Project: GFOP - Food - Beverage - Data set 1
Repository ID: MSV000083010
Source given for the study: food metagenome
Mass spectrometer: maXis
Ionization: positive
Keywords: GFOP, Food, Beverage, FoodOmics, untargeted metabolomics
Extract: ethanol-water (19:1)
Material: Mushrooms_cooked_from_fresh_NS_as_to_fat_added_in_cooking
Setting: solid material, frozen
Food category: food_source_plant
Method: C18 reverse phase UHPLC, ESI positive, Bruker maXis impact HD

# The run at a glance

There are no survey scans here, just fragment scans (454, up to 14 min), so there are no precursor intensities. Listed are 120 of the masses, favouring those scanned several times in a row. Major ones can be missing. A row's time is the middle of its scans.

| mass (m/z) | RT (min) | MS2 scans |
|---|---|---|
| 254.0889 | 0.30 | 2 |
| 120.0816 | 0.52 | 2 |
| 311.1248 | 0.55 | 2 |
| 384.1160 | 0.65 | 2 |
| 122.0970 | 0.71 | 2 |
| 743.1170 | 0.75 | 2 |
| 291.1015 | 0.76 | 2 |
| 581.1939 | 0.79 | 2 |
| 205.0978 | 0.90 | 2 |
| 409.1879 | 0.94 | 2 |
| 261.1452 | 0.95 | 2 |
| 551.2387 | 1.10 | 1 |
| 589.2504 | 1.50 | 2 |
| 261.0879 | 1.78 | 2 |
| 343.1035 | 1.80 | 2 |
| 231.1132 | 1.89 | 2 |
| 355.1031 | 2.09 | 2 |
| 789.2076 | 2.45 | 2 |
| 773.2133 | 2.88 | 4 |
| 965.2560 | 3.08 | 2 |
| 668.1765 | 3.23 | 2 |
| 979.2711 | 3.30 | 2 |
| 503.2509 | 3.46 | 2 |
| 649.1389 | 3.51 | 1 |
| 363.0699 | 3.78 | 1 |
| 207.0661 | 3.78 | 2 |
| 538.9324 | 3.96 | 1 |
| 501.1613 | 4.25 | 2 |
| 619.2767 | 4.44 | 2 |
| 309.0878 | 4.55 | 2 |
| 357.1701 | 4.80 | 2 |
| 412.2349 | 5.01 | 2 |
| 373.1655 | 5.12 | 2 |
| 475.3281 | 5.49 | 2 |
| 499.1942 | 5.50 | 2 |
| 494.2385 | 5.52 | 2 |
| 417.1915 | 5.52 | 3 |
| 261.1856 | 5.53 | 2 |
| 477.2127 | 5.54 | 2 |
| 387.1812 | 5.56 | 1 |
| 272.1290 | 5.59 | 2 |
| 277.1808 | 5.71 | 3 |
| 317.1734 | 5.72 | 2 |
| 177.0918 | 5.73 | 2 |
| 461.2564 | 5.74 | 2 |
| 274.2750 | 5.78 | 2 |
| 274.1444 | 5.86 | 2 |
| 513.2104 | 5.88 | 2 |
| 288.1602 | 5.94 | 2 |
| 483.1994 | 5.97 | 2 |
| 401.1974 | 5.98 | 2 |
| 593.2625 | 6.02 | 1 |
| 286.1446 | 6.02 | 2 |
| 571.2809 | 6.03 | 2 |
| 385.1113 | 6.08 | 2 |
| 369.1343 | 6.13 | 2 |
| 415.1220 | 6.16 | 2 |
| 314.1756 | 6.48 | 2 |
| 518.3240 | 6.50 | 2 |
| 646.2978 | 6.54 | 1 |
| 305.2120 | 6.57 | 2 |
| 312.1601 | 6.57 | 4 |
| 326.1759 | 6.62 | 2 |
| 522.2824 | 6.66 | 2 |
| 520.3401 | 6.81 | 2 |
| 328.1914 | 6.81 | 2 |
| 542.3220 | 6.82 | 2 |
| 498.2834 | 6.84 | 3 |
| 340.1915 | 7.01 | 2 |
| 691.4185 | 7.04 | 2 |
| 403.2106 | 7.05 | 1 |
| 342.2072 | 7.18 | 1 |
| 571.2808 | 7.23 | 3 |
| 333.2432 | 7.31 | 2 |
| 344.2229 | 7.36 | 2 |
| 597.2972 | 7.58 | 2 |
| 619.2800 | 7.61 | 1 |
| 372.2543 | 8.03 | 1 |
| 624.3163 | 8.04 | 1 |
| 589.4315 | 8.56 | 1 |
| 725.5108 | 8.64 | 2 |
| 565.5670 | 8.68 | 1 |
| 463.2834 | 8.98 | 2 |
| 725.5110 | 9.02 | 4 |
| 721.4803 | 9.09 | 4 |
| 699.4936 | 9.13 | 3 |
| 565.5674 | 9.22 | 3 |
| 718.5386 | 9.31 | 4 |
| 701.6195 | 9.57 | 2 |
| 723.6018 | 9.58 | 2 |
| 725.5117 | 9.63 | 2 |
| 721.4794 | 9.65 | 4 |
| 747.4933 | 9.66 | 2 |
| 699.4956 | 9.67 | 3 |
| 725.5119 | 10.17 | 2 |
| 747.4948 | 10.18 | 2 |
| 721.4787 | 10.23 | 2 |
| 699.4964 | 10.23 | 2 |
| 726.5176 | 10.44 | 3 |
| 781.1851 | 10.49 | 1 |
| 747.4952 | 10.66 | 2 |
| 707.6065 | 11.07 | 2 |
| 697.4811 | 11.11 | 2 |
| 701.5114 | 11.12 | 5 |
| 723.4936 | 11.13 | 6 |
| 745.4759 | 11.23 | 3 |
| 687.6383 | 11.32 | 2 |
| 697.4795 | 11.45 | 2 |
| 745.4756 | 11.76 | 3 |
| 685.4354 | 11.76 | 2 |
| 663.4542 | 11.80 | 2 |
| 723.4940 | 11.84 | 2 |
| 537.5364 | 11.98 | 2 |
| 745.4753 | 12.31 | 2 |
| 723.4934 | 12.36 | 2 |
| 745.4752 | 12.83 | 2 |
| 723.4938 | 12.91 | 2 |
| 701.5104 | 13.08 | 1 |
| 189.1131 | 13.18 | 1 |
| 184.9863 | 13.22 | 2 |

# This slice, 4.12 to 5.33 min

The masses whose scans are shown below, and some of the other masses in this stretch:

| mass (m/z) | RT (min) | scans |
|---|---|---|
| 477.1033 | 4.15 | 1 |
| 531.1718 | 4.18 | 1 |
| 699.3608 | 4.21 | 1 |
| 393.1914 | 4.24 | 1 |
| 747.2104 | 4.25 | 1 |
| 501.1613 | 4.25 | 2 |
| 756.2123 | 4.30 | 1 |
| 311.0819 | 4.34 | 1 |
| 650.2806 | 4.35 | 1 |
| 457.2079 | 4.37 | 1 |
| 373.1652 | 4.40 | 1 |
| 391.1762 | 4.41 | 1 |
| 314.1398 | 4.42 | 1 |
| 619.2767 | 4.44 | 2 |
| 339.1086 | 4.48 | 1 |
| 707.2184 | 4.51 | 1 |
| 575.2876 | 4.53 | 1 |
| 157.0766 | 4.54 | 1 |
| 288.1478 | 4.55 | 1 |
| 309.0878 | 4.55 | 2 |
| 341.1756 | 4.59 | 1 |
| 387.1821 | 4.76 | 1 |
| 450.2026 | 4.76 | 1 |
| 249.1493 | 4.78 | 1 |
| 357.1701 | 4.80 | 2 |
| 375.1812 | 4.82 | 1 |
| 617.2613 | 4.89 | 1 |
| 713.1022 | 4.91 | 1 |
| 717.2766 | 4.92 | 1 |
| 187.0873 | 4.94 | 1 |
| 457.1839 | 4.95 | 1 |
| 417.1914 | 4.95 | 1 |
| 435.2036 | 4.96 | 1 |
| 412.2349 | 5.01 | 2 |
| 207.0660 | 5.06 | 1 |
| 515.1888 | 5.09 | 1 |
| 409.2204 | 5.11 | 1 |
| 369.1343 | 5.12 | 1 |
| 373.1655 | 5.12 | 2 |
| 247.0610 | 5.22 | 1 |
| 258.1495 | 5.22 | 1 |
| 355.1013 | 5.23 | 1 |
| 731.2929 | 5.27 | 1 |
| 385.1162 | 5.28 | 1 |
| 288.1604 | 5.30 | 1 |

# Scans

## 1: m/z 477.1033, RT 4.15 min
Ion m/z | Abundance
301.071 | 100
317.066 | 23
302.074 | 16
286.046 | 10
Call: C22H21O12+; most likely C22H20O12 as [M+H]+. No structure assigned. Confidence 0.92. Likely class: Flavonoids.
Peak formulas, by exact mass:
- 301.071: C16H13O6+
- 317.066: C16H13O7+

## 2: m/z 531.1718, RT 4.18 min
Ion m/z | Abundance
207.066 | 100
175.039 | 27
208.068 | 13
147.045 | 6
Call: Composition C23H31O14+; not identified further. Confidence 1.00. Likely class: Cinnamic acids and derivatives.
Peak formulas, by exact mass:
- 147.045: C9H7O2+
- 175.039: C10H7O3+
- 207.066: C11H11O4+

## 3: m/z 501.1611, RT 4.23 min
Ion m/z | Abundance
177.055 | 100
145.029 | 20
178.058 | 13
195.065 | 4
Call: C22H29O13+; most likely C22H30O14 as [M+H-H2O]+. No structure assigned. Confidence 0.88. Likely class: Cinnamic acids and derivatives.
Peak formulas, by exact mass:
- 145.029: C9H5O2+
- 177.055: C10H9O3+
- 195.065: C10H11O4+
Ranked candidates for C22H30O14 [M+H-H2O]+:
- Sibiricose A5, COc1cc(C=CC(=O)OC2C(O)C(CO)OC2(CO)OC2OC(CO)C(O)C(O)C2O)ccc1O (8%)
- Arillatose B, COc1cc(C=CC(=O)OCC2OC(OC3(CO)OC(CO)C(O)C3O)C(O)C(O)C2O)ccc1O (6%)
- something else (86%)

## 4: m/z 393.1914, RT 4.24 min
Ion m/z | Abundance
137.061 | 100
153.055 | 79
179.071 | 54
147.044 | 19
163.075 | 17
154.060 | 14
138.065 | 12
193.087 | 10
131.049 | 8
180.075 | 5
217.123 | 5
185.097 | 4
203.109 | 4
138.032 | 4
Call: [M+H]+ of C21H28O7; best candidate, uncertain: COc1cc(CCC(O)CC(O)CCc2cc(O)c(O)c(OC)c2)ccc1O. Confidence 0.56. Likely class: Diarylheptanoids.
Peak formulas, by exact mass:
- 131.049: C9H7O+
- 137.061: C8H9O2+
- 147.044: C9H7O2+
- 153.055: C8H9O3+
- 163.075: C10H11O2+
- 179.071: C10H11O3+
- 185.097: C13H13O+
- 193.087: C11H13O3+
- 217.123: C14H17O2+
Ranked candidates for C21H28O7 [M+H]+:
- COc1cc(CCC(O)CC(O)CCc2cc(O)c(O)c(OC)c2)ccc1O (56%)
- COc1ccc(CCC(O)CC(O)CCc2cc(O)c(O)c(OC)c2)cc1O (6%)
- something else (38%)

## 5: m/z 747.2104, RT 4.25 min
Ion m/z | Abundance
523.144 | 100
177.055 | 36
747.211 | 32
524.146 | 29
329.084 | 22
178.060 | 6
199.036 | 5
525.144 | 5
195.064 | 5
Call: C33H40NaO18+; most likely C33H40O18 as [M+Na]+. No structure assigned. Confidence 0.99. Likely class: Cinnamic acids and derivatives.
Peak formulas, by exact mass:
- 177.055: C10H9O3+
- 195.064: C8H12NaO4+
- 329.084: C21H13O4+
- 523.144: C22H28NaO13+
- 525.144: C18H30NaO16+
- 747.211: C33H40NaO18+ precursor
Ranked candidates for C33H40O18 [M+Na]+:
- 2-Feruloyl-1-sinapoylgentiobiose, COc1cc(C=CC(=O)OC2C(OC(=O)C=Cc3cc(OC)c(O)c(OC)c3)OC(COC3OC(CO)C(O)C(O)C3O)C(O)C2O)ccc1O (14%)
- something else (86%)

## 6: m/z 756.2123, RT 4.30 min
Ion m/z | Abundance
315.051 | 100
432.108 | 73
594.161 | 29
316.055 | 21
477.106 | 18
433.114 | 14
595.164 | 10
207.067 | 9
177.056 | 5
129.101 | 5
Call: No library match. Formula: undetermined. Losses from the precursor: C6H10O5 to 594.161, C12H20O10 to 432.108.

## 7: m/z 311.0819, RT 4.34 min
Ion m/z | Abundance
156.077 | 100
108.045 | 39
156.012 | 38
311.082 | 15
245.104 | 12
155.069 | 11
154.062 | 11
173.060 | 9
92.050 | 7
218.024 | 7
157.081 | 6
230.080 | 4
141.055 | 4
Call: Likely Sulfadimethoxine, COc1cc(NS(=O)(=O)c2ccc(N)cc2)nc(OC)n1 (C12H14N4O4S, [M+H]+). Confidence 0.79. Likely class: Benzene and substituted derivatives.
Peak formulas, by exact mass:
- 92.050: C6H6N+ (piece *c1ccc(N)cc1)
- 108.045: C6H6NO+
- 141.055: C7H9O3+
- 154.062: C6H8N3O2+ (piece *Nc1cc(OC)nc(OC)n1)
- 155.069: C6H9N3O2+•
- 156.012: C6H6NO2S+ (piece *S(=O)(=O)c1ccc(N)cc1)
- 156.077: C6H10N3O2+ (piece *Nc1cc(OC)nc(OC)n1)
- 218.024: C6H8N3O4S+ (piece *S(=O)(=O)Nc1cc(OC)nc(OC)n1)
- 245.104: C12H13N4O2+ loss of H2O2S
- 311.082: C12H15N4O4S+ precursor
Ranked candidates for C12H14N4O4S [M+H]+:
- Sulfadimethoxine, COc1cc(NS(=O)(=O)c2ccc(N)cc2)nc(OC)n1 (79%)
- sulphamoprine, COc1cc(OC)nc(NS(=O)(=O)c2ccc(N)cc2)n1 (9%)
- Sulfadoxine, COc1ncnc(NS(=O)(=O)c2ccc(N)cc2)c1OC (5%)
- something else (7%)

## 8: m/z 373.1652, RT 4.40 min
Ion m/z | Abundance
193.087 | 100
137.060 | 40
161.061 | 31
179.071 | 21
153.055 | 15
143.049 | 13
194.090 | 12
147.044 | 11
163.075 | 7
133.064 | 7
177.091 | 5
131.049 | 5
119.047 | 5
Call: [M+H-H2O]+ of C21H26O7; best candidate, uncertain: COc1cc(CCC(=O)CC(O)CCc2cc(O)c(O)c(OC)c2)ccc1O. Confidence 0.52. Likely class: Diarylheptanoids.
Peak formulas, by exact mass:
- 131.049: C9H7O+
- 137.060: C8H9O2+
- 143.049: C10H7O+
- 147.044: C9H7O2+
- 153.055: C8H9O3+
- 161.061: C10H9O2+
- 177.091: C11H13O2+
- 179.071: C10H11O3+
- 193.087: C11H13O3+
Ranked candidates for C21H26O7 [M+H-H2O]+:
- COc1cc(CCC(=O)CC(O)CCc2cc(O)c(O)c(OC)c2)ccc1O (52%)
- something else (48%)

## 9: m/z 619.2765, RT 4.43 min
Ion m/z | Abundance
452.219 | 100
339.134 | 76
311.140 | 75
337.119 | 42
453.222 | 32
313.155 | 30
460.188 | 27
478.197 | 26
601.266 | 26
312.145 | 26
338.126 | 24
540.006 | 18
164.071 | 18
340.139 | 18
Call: C33H39N4O8+; most likely C33H38N4O8 as [M+H]+. No structure assigned. Confidence 0.95.
Peak formulas, by exact mass:
- 164.071: C9H10NO2+
- 311.140: C18H19N2O3+
- 313.155: C18H21N2O3+
- 337.119: C19H17N2O4+
- 338.126: C16H20NO7+
- 339.134: C19H19N2O4+
- 452.219: C25H30N3O5+
- 460.188: C26H26N3O5+
- 478.197: C26H28N3O6+
- 601.266: C33H37N4O7+ loss of H2O
Ranked candidates for C33H38N4O8 [M+H]+:
- C=CC1=C(C)C(Cc2[nH]c(C3c4[nH]c(CC5NC(=O)C(C)=C5CCO)c(C)c4C(=O)C3C(=O)O)c(CCC(=O)O)c2C)NC1=O (in silico) (17%)
- something else (83%)

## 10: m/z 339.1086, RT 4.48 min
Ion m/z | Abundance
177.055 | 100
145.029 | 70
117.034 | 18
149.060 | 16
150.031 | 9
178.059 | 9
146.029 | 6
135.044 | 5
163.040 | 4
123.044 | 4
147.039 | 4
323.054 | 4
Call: Composition C16H19O8+; not identified further. Confidence 0.99.
Peak formulas, by exact mass:
- 117.034: C8H5O+
- 123.044: C7H7O2+
- 145.029: C9H5O2+
- 149.060: C9H9O2+
- 163.040: C9H7O3+
- 177.055: C10H9O3+

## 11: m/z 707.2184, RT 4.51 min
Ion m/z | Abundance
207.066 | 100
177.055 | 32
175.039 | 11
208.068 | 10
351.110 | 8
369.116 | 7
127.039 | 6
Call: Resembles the [M+H-H2O]+ spectrum of Sibiricose A6 (COc1cc(C=CC(=O)OC2C(O)C(CO)OC2(CO)OC2OC(CO)C(O)C(O)C2O)cc(OC)c1O, m/z 531.1708); the precursor differs by +C10H8O3. That gives C33H39O17+. Treat the relationship as a lead only.
Peak formulas, by exact mass:
- 127.039: C6H7O3+
- 175.039: C10H7O3+
- 207.066: C11H11O4+

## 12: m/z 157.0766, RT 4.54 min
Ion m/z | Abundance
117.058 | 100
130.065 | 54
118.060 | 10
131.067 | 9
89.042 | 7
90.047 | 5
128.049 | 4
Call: C10H9N2+; most likely C10H8N2 as [M+H]+. No structure assigned. Confidence 1.00.
Peak formulas, by exact mass:
- 117.058: C8H7N+•
- 128.049: C9H6N+ loss of CH3N
- 130.065: C9H8N+ loss of HCN
Ranked candidates for C10H8N2 [M+H]+:
- Indole-3-acetonitrile, N#CCc1c[nH]c2ccccc12 (21%)
- something else (79%)

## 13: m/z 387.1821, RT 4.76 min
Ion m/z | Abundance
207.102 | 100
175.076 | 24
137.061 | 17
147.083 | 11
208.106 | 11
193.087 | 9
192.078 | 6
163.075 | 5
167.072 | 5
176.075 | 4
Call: Composition C22H27O6+; not identified further. Confidence 1.00.
Peak formulas, by exact mass:
- 137.061: C8H9O2+
- 163.075: C10H11O2+
- 167.072: C9H11O3+
- 175.076: C11H11O2+
- 193.087: C11H13O3+
- 207.102: C12H15O3+

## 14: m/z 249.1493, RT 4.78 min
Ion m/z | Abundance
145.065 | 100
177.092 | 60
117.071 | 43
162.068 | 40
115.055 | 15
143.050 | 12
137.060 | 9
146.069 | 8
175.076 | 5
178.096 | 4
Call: Composition C15H21O3+; not identified further. Confidence 1.00.
Peak formulas, by exact mass:
- 115.055: C9H7+
- 117.071: C9H9+
- 137.060: C8H9O2+
- 145.065: C10H9O+
- 162.068: C10H10O2+•
- 175.076: C11H11O2+ loss of C4H10O
- 177.092: C11H13O2+ loss of C4H8O

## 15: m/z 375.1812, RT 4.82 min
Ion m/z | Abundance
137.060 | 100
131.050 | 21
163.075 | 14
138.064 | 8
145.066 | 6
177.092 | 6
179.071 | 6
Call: C21H26O6, seen as [M+H]+. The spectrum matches Hexahydrocurcumin, COc1cc(CCC(=O)CC(O)CCc2ccc(O)c(OC)c2)ccc1O (MSI level 2). Compound class: Diarylheptanoids.
Peak formulas, by exact mass:
- 131.050: C9H7O+
- 137.060: C8H9O2+ (piece *Cc1ccc(O)c(OC)c1)
- 145.066: C10H9O+
- 163.075: C10H11O2+
- 177.092: C11H13O2+
- 179.071: C10H11O3+

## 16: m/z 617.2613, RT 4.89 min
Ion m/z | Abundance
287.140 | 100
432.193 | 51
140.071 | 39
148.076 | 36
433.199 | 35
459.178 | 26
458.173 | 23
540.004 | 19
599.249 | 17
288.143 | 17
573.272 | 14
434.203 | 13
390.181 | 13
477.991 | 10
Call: C33H37N4O8+; most likely C33H36N4O8 as [M+H]+. No structure assigned. Confidence 0.89. Likely class: Tetrapyrroles and derivatives.
Peak formulas, by exact mass:
- 140.071: C7H10NO2+
- 148.076: C9H10NO+
- 287.140: C16H19N2O3+
- 390.181: C23H24N3O3+
- 432.193: C25H26N3O4+
- 433.199: C22H29N2O7+
- 458.173: C26H24N3O5+
- 459.178: C23H27N2O8+
- 573.272: C32H37N4O6+ loss of CO2

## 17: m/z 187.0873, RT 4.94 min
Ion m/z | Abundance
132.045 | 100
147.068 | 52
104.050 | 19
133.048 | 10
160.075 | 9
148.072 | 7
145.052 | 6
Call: C11H11N2O+; most likely C11H10N2O as [M+H]+. No structure assigned. Confidence 0.99. Likely class: Indoles and derivatives.
Peak formulas, by exact mass:
- 104.050: C7H6N+ loss of C4H5NO
- 132.045: C8H6NO+ loss of C3H5N
- 147.068: C9H9NO+•
Ranked candidates for C11H10N2O [M+H]+:
- 2-(5-methoxy-1H-indol-3-yl)acetonitrile, COc1ccc2[nH]cc(CC#N)c2c1 (44%)
- COc1ccc2c(CC#N)c[nH]c2c1 (13%)
- Caulilexin C, COn1cc(CC#N)c2ccccc21 (4%)
- COc1cccc2[nH]cc(CC#N)c12 (4%)
- something else (35%)

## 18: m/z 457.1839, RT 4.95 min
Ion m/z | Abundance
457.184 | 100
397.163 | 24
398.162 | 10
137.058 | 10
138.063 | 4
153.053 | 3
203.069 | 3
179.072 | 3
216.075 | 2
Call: C23H30NaO8+; most likely C23H30O8 as [M+Na]+. No structure assigned. Confidence 0.77.
Peak formulas, by exact mass:
- 137.058: C6H10NaO2+
- 153.053: C6H10NaO3+
- 179.072: C10H11O3+
- 203.069: C10H12NaO3+
- 397.163: C21H26NaO6+ loss of C2H4O2
- 457.184: C23H30NaO8+ precursor

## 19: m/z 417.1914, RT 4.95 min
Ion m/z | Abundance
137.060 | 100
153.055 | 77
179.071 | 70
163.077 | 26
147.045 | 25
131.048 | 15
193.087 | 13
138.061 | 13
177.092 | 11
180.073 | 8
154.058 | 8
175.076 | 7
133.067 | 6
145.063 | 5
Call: Composition C23H29O7+; not identified further. Confidence 1.00. Likely class: Diarylheptanoids.
Peak formulas, by exact mass:
- 137.060: C8H9O2+
- 147.045: C9H7O2+
- 153.055: C8H9O3+
- 163.077: C10H11O2+
- 175.076: C11H11O2+
- 177.092: C11H13O2+
- 179.071: C10H11O3+
- 193.087: C11H13O3+

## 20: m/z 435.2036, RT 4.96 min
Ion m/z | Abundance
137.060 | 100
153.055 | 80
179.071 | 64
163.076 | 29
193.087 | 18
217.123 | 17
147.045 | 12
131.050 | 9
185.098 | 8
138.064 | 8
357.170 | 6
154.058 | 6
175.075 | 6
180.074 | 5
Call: Elutes with scan 18, and the two masses fit one molecule, C23H30O8, as [M+Na]+ there and [M+H]+ here. So this ion is probably C23H31O8+.
Peak formulas, by exact mass:
- 131.050: C9H7O+
- 137.060: C8H9O2+
- 147.045: C9H7O2+
- 153.055: C8H9O3+
- 163.076: C10H11O2+
- 175.075: C11H11O2+
- 179.071: C10H11O3+
- 185.098: C13H13O+
- 193.087: C11H13O3+
- 217.123: C14H17O2+
- 357.170: C21H25O5+ loss of C2H6O3

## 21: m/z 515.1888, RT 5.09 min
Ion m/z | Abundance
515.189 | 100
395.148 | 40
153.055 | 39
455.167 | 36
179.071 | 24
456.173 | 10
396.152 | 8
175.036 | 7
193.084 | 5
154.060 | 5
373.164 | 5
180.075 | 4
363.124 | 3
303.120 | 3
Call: Composition C25H32NaO10+; not identified further. Confidence 0.99. Likely class: Diarylheptanoids.
Peak formulas, by exact mass:
- 153.055: C8H9O3+
- 179.071: C10H11O3+
- 193.084: C9H14NaO3+
- 303.120: C15H20NaO5+
- 363.124: C22H19O5+
- 373.164: C19H26NaO6+
- 395.148: C21H24NaO6+
- 455.167: C23H28NaO8+ loss of C2H4O2
- 515.189: C25H32NaO10+ precursor

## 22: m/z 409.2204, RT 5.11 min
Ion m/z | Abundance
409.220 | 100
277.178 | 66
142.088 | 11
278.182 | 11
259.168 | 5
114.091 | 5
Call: C20H34NaO7+; most likely C20H34O7 as [M+Na]+. No structure assigned. A better scan would help confirm this. Confidence 0.71.
Peak formulas, by exact mass:
- 259.168: C15H24NaO2+
- 277.178: C15H26NaO3+
- 409.220: C20H34NaO7+ precursor

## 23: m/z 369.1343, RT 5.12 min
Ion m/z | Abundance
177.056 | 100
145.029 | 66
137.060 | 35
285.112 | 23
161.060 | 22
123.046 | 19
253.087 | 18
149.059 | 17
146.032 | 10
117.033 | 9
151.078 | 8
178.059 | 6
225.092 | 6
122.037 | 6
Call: Neutral formula C21H20O6 ([M+H]+); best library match curcumin, SMILES COc1cc(C=CC(=O)CC(=O)C=Cc2ccc(O)c(OC)c2)ccc1O. The isomer COc1cc(C=CC(=O)C=C(O)C=Cc2ccc(O)c(OC)c2)ccc1O fits about as well.
Peak formulas, by exact mass:
- 117.033: C8H5O+
- 137.060: C8H9O2+
- 145.029: C9H5O2+
- 149.059: C9H9O2+
- 161.060: C10H9O2+
- 177.056: C10H9O3+
- 225.092: C15H13O2+
- 253.087: C16H13O3+
- 285.112: C17H17O4+ loss of C4H4O2

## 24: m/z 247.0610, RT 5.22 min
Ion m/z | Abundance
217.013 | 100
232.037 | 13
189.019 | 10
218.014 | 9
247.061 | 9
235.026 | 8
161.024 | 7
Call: [M+H]+, C13H10O5, c12ccoc1c(OC)c1oc(=O)ccc1c2OC, Isopimpinellin [level 2].
Peak formulas, by exact mass:
- 161.024: C9H5O3+ loss of C4H6O2
- 232.037: C12H8O5+•
- 247.061: C13H11O5+ precursor

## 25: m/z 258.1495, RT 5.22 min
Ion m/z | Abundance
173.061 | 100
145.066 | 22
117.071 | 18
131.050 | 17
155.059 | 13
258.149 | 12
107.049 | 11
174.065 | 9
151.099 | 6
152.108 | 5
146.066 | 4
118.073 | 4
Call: Composition C16H20NO2+; not identified further. Confidence 1.00.
Peak formulas, by exact mass:
- 107.049: C7H7O+
- 117.071: C9H9+
- 131.050: C9H7O+
- 145.066: C10H9O+
- 152.108: C9H14NO+
- 173.061: C11H9O2+ loss of C5H11N
- 258.149: C16H20NO2+ precursor

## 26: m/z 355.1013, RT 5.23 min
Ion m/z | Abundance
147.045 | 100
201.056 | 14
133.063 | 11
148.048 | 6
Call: C16H19O9+; most likely C16H18O9 as [M+H]+. No structure assigned. Confidence 0.81.
Peak formulas, by exact mass:
- 147.045: C9H7O2+
- 201.056: C12H9O3+
Ranked candidates for C16H18O9 [M+H]+:
- O=C(C=Cc1ccc(O)cc1)OC1C(O)C(O)CC(O)(C(=O)O)C1O (12%)
- something else (88%)

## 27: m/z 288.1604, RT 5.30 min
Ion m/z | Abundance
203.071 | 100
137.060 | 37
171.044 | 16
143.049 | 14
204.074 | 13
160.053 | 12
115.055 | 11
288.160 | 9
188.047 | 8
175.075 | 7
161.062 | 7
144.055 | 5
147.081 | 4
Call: Composition C17H22NO3+; not identified further. Confidence 1.00. Likely class: Phenols.
Peak formulas, by exact mass:
- 115.055: C9H7+
- 137.060: C8H9O2+
- 143.049: C10H7O+
- 147.081: C10H11O+
- 160.053: C10H8O2+•
- 171.044: C11H7O2+
- 175.075: C11H11O2+
- 203.071: C12H11O3+ loss of C5H11N
- 288.160: C17H22NO3+ precursor

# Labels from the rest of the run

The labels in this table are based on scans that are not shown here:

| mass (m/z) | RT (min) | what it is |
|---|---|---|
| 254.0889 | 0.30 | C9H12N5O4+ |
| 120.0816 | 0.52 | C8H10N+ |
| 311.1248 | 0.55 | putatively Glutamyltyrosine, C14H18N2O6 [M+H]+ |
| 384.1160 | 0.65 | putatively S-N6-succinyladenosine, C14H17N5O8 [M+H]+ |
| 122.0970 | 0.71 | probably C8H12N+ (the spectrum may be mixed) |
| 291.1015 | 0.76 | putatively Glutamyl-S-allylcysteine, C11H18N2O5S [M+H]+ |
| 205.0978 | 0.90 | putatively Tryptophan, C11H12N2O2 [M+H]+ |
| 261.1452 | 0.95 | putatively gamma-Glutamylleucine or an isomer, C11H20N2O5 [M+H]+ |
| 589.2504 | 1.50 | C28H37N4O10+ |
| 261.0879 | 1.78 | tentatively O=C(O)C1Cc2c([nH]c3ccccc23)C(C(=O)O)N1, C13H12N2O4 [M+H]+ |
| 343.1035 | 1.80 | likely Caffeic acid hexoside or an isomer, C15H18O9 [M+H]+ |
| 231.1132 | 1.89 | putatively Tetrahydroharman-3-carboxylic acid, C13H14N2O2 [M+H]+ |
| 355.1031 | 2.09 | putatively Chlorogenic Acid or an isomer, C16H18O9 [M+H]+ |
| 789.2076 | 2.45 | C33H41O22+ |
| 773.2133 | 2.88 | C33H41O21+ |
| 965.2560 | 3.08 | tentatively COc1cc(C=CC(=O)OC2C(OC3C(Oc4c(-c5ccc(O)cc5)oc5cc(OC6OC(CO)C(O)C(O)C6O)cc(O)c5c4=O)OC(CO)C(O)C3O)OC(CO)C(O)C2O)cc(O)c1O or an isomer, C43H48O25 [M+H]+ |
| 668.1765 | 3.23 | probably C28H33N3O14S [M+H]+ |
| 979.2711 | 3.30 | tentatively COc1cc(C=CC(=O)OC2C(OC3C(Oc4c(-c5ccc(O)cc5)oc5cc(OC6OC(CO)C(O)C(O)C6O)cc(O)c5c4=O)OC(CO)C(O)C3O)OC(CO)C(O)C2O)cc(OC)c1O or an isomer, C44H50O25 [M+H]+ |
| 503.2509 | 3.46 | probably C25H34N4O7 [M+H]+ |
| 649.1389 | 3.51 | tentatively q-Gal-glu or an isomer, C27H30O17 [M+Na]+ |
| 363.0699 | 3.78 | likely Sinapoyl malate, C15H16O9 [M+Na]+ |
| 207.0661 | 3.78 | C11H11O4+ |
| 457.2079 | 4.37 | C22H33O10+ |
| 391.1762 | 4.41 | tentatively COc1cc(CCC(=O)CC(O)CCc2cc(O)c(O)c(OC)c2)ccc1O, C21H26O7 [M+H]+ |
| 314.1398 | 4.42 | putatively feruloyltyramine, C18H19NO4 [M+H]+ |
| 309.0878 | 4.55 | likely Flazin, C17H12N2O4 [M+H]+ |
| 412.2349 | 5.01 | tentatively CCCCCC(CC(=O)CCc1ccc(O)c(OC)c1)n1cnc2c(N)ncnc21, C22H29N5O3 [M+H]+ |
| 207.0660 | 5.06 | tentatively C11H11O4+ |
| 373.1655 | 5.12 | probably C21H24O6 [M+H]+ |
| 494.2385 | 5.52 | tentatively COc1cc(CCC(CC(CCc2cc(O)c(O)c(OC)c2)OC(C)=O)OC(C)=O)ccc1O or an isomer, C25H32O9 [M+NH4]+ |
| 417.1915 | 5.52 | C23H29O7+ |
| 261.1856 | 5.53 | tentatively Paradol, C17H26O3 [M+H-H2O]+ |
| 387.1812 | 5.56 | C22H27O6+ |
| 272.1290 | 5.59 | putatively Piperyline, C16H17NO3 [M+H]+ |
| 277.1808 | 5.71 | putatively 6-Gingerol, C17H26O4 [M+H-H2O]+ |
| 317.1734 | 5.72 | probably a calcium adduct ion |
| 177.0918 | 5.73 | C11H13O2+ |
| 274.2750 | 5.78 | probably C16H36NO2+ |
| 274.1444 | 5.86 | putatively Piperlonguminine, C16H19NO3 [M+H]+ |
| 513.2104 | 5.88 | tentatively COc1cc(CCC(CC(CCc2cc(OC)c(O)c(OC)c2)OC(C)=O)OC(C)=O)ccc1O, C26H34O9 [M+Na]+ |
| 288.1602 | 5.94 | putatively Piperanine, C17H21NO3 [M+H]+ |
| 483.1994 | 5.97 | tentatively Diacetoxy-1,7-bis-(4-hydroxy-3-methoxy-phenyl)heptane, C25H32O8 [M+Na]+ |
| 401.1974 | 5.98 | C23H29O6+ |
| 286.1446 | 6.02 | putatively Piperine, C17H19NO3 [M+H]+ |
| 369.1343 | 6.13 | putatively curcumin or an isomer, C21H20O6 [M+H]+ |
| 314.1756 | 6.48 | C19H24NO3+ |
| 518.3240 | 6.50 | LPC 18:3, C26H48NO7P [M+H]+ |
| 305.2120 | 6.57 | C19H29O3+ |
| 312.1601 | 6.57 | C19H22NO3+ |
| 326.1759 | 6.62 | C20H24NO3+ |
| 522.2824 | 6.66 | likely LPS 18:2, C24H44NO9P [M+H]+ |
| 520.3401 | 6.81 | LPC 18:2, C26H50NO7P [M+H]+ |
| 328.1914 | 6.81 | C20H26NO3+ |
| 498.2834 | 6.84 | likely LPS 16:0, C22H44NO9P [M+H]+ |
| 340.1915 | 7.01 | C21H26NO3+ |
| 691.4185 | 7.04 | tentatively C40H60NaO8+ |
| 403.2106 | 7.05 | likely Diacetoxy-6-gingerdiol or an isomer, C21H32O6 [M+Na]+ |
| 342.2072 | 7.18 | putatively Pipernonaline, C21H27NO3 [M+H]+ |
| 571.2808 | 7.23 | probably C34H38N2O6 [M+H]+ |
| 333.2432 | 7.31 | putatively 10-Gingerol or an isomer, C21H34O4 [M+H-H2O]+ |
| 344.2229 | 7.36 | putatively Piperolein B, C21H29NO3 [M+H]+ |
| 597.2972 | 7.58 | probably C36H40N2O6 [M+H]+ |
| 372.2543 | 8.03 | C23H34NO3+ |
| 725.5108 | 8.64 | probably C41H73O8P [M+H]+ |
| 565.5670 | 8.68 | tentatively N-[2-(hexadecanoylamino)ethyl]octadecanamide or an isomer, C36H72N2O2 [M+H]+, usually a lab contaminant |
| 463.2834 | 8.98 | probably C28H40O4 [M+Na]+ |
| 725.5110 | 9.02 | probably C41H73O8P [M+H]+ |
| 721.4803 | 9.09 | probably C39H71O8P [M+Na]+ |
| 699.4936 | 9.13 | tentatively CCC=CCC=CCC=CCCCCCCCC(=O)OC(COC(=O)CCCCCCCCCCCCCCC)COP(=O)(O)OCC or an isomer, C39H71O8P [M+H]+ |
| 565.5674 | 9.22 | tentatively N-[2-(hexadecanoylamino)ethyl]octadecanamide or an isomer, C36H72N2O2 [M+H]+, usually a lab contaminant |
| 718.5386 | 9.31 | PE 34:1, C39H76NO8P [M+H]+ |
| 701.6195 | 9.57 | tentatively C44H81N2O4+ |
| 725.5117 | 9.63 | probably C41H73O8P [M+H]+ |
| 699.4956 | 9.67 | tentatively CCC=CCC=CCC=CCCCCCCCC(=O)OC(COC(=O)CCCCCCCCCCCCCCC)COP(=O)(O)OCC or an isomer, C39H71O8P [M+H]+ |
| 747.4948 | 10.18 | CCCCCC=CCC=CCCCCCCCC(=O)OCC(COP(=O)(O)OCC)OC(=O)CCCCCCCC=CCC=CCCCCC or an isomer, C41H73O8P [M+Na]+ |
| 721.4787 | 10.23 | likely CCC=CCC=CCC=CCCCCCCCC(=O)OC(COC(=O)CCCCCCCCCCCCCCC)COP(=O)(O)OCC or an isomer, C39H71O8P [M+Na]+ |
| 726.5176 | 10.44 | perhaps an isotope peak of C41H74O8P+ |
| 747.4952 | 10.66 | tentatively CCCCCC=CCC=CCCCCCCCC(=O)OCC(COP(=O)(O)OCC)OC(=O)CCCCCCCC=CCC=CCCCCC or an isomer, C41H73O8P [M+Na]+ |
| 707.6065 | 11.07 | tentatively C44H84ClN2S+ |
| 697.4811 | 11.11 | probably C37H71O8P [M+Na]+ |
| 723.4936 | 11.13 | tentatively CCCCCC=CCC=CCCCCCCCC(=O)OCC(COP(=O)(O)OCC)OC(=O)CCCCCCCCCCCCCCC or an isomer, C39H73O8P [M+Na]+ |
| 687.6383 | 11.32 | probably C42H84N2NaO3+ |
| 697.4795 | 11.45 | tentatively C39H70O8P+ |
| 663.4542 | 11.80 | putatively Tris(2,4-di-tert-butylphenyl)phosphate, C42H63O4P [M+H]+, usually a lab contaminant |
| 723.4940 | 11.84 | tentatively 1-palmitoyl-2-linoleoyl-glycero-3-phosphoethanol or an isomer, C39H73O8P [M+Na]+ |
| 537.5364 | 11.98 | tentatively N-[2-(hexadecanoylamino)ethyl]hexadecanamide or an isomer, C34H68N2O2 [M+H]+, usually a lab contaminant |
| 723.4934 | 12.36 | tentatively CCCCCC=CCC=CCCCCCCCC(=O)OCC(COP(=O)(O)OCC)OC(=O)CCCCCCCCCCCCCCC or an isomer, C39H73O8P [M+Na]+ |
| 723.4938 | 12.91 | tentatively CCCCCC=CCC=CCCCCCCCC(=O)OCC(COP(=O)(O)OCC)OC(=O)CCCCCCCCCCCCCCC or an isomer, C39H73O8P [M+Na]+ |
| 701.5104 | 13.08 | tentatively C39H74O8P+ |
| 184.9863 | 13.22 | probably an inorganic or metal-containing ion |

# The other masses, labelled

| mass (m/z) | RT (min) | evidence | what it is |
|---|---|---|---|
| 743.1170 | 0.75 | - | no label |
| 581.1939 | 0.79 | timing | probably [2M+H]+ of the molecule that gives 291.1015 (putatively Glutamyl-S-allylcysteine) |
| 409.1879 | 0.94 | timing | probably [2M+H]+ of the molecule that gives 205.0978 (putatively Tryptophan) |
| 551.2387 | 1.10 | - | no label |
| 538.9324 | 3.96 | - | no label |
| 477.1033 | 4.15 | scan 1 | probably C22H20O12 [M+H]+ |
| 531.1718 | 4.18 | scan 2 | C23H31O14+ |
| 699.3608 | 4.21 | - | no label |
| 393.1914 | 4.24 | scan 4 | tentatively COc1cc(CCC(O)CC(O)CCc2cc(O)c(O)c(OC)c2)ccc1O, C21H28O7 [M+H]+ |
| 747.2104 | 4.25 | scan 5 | probably C33H40O18 [M+Na]+ |
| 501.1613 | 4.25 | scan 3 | probably C22H30O14 [M+H-H2O]+ |
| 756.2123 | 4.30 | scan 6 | no label |
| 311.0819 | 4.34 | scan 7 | likely Sulfadimethoxine, C12H14N4O4S [M+H]+, often an added standard |
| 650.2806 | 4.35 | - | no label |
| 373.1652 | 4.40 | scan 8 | tentatively COc1cc(CCC(=O)CC(O)CCc2cc(O)c(O)c(OC)c2)ccc1O, C21H26O7 [M+H-H2O]+ |
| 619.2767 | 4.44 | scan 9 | probably C33H38N4O8 [M+H]+ |
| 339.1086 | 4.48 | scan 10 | C16H19O8+ |
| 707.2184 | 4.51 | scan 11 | C33H39O17+ |
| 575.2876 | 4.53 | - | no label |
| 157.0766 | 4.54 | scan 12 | probably C10H8N2 [M+H]+ |
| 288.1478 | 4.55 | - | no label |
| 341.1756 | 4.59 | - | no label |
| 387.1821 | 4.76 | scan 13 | C22H27O6+ |
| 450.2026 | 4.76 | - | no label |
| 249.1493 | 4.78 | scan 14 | C15H21O3+ |
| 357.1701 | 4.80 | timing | probably [M+H-H2O]+ of the molecule that gives 375.1812 (putatively Hexahydrocurcumin) |
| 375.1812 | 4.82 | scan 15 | putatively Hexahydrocurcumin, C21H26O6 [M+H]+ |
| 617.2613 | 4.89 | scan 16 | probably C33H36N4O8 [M+H]+ |
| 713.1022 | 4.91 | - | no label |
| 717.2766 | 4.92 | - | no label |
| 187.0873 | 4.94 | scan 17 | probably C11H10N2O [M+H]+ |
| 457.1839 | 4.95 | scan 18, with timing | probably [M+Na]+ of the molecule that gives 435.2036 (C23H30O8) |
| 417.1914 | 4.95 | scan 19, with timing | probably [M+H-H2O]+ of the molecule that gives 435.2036 (C23H30O8) |
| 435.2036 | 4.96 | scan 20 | probably C23H30O8 [M+H]+ |
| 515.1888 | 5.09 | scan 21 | C25H32NaO10+ |
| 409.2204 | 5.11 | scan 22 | probably C20H34O7 [M+Na]+ |
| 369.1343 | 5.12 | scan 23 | putatively curcumin or an isomer, C21H20O6 [M+H]+ |
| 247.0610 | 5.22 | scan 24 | putatively Isopimpinellin, C13H10O5 [M+H]+ |
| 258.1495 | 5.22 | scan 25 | C16H20NO2+ |
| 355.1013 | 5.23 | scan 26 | probably C16H18O9 [M+H]+ |
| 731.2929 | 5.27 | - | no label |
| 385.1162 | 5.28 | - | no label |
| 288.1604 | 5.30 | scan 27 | C17H22NO3+ |
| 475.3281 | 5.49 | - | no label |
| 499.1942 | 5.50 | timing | probably [M+Na]+ of the molecule that gives 494.2385 (C25H32O9) |
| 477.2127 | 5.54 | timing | probably [M+H]+ of the molecule that gives 494.2385 (C25H32O9) |
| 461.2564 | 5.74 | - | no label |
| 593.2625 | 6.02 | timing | probably [2M+Na]+ of the molecule that gives 286.1446 (putatively Piperine) |
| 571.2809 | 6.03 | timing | probably [2M+H]+ of the molecule that gives 286.1446 (putatively Piperine) |
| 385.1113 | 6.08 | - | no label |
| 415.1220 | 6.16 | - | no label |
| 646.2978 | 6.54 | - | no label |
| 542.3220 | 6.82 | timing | probably [M+Na]+ of the molecule that gives 520.3401 (LPC 18:2) |
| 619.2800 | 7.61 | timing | probably [M+Na]+ of the molecule that gives 597.2972 (C36H40N2O6) |
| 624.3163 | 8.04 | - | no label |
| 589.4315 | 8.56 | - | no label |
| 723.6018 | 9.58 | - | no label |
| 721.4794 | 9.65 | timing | probably [M+Na]+ of the molecule that gives 699.4956 (C39H71O8P) |
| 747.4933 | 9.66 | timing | probably [M+Na]+ of the molecule that gives 725.5117 (C41H73O8P) |
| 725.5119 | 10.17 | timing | probably [M+H]+ of the molecule that gives 747.4948 (C41H73O8P) |
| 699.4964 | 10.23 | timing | probably [M+H]+ of the molecule that gives 721.4787 (C39H71O8P) |
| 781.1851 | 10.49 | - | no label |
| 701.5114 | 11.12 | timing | probably [M+H]+ of the molecule that gives 723.4936 (C39H73O8P) |
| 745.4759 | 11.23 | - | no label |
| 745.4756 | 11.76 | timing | probably [M+2Na-H]+ of the molecule that gives 723.4940 (C39H73O8P) |
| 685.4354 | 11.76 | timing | probably [M+Na]+ of the molecule that gives 663.4542 (putatively Tris(2,4-di-tert-butylphenyl)phosphate), usually a lab contaminant |
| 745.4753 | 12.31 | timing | probably [M+2Na-H]+ of the molecule that gives 723.4934 (C39H73O8P) |
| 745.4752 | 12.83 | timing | probably [M+2Na-H]+ of the molecule that gives 723.4938 (C39H73O8P) |
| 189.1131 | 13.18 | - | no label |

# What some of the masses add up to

- At 0.76 min, 2 masses probably come from one molecule, putatively Glutamyl-S-allylcysteine (C11H18N2O5S): 291.1015 [M+H]+ and 581.1939 [2M+H]+.
- At 0.90 min, 2 masses probably come from one molecule, putatively Tryptophan (C11H12N2O2): 205.0978 [M+H]+ and 409.1879 [2M+H]+.
- At 4.82 min, 2 masses probably come from one molecule, putatively Hexahydrocurcumin (C21H26O6): 375.1812 [M+H]+ and 357.1701 [M+H-H2O]+.
- At 4.96 min, 3 masses probably come from one molecule, C23H30O8: 435.2036 [M+H]+, 457.1839 [M+Na]+ and 417.1914 [M+H-H2O]+.
- At 5.52 min, 3 masses probably come from one molecule, tentatively COc1cc(CCC(CC(CCc2cc(O)c(O)c(OC)c2)OC(C)=O)OC(C)=O)ccc1O or an isomer (C25H32O9): 494.2385 [M+NH4]+, 477.2127 [M+H]+ and 499.1942 [M+Na]+.
- At 6.02 min, 3 masses probably come from one molecule, putatively Piperine (C17H19NO3): 286.1446 [M+H]+, 571.2809 [2M+H]+ and 593.2625 [2M+Na]+.
- At 6.81 min, 2 masses probably come from one molecule, LPC 18:2 (C26H50NO7P): 520.3401 [M+H]+ and 542.3220 [M+Na]+.
- At 7.58 min, 2 masses probably come from one molecule, C36H40N2O6: 597.2972 [M+H]+ and 619.2800 [M+Na]+.
- At 9.63 min, 2 masses probably come from one molecule, C41H73O8P: 725.5117 [M+H]+ and 747.4933 [M+Na]+.
- At 9.67 min, 2 masses probably come from one molecule, tentatively CCC=CCC=CCC=CCCCCCCCC(=O)OC(COC(=O)CCCCCCCCCCCCCCC)COP(=O)(O)OCC or an isomer (C39H71O8P): 699.4956 [M+H]+ and 721.4794 [M+Na]+.
- At 10.18 min, 2 masses probably come from one molecule, CCCCCC=CCC=CCCCCCCCC(=O)OCC(COP(=O)(O)OCC)OC(=O)CCCCCCCC=CCC=CCCCCC or an isomer (C41H73O8P): 747.4948 [M+Na]+ and 725.5119 [M+H]+.
- At 10.23 min, 2 masses probably come from one molecule, likely CCC=CCC=CCC=CCCCCCCCC(=O)OC(COC(=O)CCCCCCCCCCCCCCC)COP(=O)(O)OCC or an isomer (C39H71O8P): 721.4787 [M+Na]+ and 699.4964 [M+H]+.
- At 11.13 min, 2 masses probably come from one molecule, tentatively CCCCCC=CCC=CCCCCCCCC(=O)OCC(COP(=O)(O)OCC)OC(=O)CCCCCCCCCCCCCCC or an isomer (C39H73O8P): 723.4936 [M+Na]+ and 701.5114 [M+H]+.
- At 11.80 min, 2 masses probably come from one molecule, putatively Tris(2,4-di-tert-butylphenyl)phosphate (C42H63O4P), usually a lab contaminant: 663.4542 [M+H]+ and 685.4354 [M+Na]+.
- At 11.84 min, 2 masses probably come from one molecule, tentatively 1-palmitoyl-2-linoleoyl-glycero-3-phosphoethanol or an isomer (C39H73O8P): 723.4940 [M+Na]+ and 745.4756 [M+2Na-H]+.
- At 12.36 min, 2 masses probably come from one molecule, tentatively CCCCCC=CCC=CCCCCCCCC(=O)OCC(COP(=O)(O)OCC)OC(=O)CCCCCCCCCCCCCCC or an isomer (C39H73O8P): 723.4934 [M+Na]+ and 745.4753 [M+2Na-H]+.
- At 12.91 min, 2 masses probably come from one molecule, tentatively CCCCCC=CCC=CCCCCCCCC(=O)OCC(COP(=O)(O)OCC)OC(=O)CCCCCCCCCCCCCCC or an isomer (C39H73O8P): 723.4938 [M+Na]+ and 745.4752 [M+2Na-H]+.